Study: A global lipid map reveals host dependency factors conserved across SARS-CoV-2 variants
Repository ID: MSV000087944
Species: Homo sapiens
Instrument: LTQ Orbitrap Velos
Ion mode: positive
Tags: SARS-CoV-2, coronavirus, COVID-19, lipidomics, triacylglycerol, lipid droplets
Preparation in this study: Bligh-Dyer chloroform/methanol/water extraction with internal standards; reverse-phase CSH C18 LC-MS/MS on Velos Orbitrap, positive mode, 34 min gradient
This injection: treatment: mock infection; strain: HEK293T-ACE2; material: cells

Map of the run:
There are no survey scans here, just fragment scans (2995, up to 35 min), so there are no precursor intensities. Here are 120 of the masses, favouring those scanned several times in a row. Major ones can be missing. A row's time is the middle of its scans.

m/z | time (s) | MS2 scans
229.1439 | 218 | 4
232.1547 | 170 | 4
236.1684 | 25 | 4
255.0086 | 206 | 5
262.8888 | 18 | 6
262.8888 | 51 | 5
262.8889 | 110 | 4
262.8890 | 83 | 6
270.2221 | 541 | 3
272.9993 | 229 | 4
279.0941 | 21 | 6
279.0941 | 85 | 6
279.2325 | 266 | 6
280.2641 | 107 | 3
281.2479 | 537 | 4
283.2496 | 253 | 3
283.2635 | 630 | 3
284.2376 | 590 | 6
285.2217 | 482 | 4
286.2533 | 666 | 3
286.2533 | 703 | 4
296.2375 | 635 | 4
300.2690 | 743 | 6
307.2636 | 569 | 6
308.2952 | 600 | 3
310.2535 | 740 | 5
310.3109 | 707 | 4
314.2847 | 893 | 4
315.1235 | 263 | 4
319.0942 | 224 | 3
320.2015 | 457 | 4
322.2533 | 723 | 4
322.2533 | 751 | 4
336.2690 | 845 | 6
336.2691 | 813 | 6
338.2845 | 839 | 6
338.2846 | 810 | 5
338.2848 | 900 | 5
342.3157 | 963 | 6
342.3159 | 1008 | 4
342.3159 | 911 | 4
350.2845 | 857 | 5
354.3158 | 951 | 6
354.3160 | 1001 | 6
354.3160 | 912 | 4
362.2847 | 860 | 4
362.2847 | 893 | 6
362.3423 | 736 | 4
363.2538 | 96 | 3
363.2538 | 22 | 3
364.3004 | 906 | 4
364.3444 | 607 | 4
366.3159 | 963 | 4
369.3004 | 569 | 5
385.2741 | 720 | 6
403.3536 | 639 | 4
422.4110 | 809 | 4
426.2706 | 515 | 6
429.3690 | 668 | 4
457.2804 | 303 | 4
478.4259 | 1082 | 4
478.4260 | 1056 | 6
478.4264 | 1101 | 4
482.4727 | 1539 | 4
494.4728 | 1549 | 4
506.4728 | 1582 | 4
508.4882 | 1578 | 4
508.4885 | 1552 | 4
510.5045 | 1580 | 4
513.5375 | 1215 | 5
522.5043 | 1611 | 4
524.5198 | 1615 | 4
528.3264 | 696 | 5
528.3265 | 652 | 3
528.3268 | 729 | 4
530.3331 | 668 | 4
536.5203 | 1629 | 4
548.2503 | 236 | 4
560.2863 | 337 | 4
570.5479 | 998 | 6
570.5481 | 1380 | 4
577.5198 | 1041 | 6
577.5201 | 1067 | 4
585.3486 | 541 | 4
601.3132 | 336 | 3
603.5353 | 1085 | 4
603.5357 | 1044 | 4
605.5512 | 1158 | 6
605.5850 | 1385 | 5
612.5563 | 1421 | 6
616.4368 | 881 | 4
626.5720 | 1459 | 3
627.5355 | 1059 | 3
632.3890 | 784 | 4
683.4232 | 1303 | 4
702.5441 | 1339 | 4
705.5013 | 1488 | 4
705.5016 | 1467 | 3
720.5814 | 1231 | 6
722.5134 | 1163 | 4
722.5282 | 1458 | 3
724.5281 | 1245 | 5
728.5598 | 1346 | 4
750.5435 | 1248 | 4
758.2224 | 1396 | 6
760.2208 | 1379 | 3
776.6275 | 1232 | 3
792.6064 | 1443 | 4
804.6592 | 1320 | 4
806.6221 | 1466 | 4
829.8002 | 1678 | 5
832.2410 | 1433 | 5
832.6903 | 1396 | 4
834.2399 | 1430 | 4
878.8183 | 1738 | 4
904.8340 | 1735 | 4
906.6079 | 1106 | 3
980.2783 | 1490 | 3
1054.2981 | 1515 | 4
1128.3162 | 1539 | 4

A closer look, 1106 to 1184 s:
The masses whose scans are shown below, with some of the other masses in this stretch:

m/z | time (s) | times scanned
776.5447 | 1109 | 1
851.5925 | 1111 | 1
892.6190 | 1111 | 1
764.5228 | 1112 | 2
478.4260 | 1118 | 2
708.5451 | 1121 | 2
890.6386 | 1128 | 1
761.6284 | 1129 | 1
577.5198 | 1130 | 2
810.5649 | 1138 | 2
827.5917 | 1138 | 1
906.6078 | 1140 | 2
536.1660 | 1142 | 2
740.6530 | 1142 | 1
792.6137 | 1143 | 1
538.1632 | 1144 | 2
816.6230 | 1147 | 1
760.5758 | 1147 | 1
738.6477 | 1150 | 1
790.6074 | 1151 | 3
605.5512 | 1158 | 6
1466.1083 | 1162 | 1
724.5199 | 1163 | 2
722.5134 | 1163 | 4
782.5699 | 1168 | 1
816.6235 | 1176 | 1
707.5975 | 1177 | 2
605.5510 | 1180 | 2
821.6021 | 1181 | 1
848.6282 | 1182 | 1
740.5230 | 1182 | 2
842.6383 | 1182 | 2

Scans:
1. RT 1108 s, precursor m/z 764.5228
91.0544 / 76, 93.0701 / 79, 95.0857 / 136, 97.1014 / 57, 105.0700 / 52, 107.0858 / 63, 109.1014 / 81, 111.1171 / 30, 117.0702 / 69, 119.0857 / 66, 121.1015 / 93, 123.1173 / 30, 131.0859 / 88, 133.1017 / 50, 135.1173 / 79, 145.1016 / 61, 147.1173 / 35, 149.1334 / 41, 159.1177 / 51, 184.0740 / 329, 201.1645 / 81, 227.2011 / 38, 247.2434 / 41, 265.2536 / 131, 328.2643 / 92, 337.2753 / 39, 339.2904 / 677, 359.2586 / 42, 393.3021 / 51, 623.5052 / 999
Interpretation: Ion formula C43H75NO8P+; adduct and structure open.

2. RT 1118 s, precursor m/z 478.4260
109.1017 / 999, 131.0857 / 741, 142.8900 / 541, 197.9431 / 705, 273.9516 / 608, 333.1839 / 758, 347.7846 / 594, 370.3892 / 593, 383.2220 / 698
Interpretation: Tentative composition C30H56NO3+.

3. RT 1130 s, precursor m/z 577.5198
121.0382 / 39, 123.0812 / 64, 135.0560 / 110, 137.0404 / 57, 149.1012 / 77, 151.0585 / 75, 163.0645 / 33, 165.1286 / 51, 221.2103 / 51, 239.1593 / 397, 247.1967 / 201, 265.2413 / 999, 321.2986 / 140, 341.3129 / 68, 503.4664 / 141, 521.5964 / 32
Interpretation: Ion formula C37H69O4+; adduct and structure open. A better scan would help confirm this. Much of the strong signal is not assigned to this ion.

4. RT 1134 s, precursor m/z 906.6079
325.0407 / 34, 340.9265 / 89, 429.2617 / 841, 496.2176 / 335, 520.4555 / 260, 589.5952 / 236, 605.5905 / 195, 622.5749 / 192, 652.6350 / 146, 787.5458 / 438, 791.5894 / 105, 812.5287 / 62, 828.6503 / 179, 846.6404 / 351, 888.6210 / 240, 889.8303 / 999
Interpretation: Tentative composition C47H89NO13P+. This ion alone may not settle the call.

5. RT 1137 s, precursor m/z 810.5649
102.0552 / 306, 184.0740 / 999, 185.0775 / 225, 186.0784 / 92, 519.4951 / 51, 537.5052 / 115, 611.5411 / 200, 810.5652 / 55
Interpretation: Likely formula C45H80NO9P ([M+H]+, ion C45H81NO9P+).

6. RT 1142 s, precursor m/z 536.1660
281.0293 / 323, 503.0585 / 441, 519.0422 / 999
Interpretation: Reads as siloxane background ion. A better scan would help confirm this.

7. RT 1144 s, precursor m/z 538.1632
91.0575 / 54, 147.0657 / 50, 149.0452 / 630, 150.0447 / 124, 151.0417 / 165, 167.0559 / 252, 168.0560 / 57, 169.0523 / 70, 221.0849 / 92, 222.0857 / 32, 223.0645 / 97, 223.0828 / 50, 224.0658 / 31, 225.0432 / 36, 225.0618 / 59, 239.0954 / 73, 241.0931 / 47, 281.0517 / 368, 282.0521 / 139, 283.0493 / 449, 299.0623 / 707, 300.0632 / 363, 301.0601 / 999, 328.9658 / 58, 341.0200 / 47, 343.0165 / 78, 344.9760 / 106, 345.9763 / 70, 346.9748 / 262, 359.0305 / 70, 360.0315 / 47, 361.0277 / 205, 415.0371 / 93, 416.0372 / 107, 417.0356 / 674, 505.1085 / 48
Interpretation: Fragments with one fitting formula: 168.0560 C10H6N3+, 149.0452 C5H9O5+, 147.0657 C6H11O4+.

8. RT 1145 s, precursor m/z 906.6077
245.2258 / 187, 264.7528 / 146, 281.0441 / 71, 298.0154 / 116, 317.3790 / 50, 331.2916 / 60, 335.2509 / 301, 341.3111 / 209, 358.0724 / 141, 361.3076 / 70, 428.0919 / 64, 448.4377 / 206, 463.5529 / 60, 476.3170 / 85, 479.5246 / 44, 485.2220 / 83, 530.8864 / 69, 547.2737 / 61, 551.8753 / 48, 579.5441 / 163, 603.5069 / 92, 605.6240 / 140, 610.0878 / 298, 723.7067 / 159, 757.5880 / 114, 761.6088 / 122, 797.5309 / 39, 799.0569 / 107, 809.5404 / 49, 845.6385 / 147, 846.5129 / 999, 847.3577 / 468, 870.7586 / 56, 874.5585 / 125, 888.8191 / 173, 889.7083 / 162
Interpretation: Tentative composition C47H89NO13P+. Much of the strong signal is not assigned to this ion.

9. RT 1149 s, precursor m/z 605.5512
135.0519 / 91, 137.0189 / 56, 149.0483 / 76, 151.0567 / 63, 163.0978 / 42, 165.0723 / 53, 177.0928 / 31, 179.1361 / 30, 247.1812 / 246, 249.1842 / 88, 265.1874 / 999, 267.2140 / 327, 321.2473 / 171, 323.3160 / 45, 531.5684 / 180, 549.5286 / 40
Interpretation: Tentative composition C39H73O4+. A better scan would help confirm this. Much of the strong signal is not assigned to this ion.

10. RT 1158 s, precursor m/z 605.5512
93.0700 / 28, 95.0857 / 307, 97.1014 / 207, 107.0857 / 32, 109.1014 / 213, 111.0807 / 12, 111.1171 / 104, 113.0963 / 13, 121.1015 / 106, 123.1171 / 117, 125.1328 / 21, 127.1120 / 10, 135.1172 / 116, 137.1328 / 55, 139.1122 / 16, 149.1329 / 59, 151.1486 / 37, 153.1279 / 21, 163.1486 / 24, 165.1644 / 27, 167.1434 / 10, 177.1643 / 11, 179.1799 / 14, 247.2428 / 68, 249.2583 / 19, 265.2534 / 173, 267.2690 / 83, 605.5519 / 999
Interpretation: Ion formula C39H73O4+; adduct and structure open. Likely class: Glycerolipids.

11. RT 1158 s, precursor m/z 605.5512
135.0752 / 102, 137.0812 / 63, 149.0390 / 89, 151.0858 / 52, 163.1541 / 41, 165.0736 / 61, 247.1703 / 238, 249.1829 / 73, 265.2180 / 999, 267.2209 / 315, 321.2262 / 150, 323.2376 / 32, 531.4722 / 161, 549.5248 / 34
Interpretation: Tentative composition C39H73O4+.

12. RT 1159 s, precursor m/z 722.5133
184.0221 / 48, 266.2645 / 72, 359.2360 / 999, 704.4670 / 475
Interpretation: Tentative composition C41H73NO7P+. A better scan would help confirm this.

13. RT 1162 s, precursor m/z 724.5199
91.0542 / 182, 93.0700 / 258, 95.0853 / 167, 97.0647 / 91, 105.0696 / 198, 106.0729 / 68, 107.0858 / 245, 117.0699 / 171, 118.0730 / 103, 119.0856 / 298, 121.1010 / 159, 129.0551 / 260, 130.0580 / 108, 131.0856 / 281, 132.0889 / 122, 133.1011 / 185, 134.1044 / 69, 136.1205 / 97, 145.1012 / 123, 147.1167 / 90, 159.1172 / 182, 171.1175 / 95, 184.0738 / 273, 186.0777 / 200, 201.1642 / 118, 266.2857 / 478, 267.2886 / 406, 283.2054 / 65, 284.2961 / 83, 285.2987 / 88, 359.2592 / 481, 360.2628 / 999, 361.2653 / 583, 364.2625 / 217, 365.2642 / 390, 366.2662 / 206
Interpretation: Tentative composition C41H73NO7P+. Likely class: Glycerophospholipids. What was isolated is the M+2 isotope of that ion.

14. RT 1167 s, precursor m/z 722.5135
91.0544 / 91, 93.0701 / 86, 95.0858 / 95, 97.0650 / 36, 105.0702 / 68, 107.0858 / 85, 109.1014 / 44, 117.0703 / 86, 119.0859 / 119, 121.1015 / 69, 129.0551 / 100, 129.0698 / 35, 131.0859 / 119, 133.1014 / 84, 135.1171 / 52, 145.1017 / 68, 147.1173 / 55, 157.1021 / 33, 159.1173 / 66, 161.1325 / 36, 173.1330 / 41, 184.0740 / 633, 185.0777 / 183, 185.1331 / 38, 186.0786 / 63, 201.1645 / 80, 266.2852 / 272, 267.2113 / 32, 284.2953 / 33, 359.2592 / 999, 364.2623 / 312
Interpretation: Ion formula C41H73NO7P+; adduct and structure open. Likely class: Glycerophospholipids.

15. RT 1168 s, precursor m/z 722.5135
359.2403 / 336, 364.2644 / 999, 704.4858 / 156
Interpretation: Probably PE 36:4, C41H74NO8P, as [M+H-H2O]+. A better scan would help confirm this.

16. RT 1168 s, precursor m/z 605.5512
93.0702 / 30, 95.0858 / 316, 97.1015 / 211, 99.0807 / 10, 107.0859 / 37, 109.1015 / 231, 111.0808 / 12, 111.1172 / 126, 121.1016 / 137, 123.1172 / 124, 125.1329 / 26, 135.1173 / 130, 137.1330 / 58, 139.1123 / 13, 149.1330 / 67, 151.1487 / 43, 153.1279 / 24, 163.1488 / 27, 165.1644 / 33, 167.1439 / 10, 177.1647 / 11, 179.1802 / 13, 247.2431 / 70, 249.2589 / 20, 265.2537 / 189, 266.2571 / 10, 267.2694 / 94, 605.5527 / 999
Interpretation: Ion formula C39H73O4+; adduct and structure open. Likely class: Glycerolipids.

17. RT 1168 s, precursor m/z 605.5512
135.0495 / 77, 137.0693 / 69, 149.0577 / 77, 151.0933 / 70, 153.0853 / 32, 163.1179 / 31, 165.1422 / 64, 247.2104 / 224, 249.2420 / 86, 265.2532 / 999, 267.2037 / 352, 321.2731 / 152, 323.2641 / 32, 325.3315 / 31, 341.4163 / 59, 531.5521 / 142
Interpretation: Mass differences fit C2H2O3 to 531.5521. Tentative composition C39H73O4+.

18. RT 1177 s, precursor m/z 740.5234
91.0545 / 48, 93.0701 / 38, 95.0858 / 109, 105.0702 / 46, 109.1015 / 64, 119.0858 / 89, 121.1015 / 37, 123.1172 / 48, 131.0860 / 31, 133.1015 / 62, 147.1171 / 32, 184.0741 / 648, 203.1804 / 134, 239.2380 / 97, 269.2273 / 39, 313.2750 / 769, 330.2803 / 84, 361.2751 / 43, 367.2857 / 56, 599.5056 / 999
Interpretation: Ion formula C41H75NO8P+; adduct and structure open. Likely class: Glycerophospholipids.

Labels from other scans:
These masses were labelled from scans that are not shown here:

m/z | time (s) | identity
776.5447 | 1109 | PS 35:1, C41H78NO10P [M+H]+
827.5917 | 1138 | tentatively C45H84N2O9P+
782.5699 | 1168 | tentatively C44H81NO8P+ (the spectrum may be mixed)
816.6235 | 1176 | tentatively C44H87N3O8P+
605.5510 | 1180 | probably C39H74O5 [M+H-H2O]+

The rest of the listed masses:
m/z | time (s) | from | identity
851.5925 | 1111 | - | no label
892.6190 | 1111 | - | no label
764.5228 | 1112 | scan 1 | C43H75NO8P+
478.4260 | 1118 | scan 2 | tentatively C30H56NO3+
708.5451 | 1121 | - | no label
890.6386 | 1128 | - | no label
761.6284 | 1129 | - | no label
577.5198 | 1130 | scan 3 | probably C37H69O4+ (the spectrum may be mixed)
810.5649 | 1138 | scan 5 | probably C45H80NO9P [M+H]+
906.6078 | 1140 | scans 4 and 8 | tentatively C47H89NO13P+
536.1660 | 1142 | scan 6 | probably a siloxane background ion
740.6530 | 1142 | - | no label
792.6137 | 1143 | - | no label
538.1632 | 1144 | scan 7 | no label
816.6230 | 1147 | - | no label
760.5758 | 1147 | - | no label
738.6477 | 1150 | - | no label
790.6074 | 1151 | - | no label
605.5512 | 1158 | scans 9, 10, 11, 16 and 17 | tentatively C39H73O4+ (the spectrum may be mixed)
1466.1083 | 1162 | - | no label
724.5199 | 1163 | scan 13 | perhaps an isotope peak of C41H73NO7P+
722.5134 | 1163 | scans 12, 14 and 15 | likely PE 36:4, C41H74NO8P [M+H-H2O]+
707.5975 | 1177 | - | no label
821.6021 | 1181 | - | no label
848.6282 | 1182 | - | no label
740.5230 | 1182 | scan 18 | C41H75NO8P+
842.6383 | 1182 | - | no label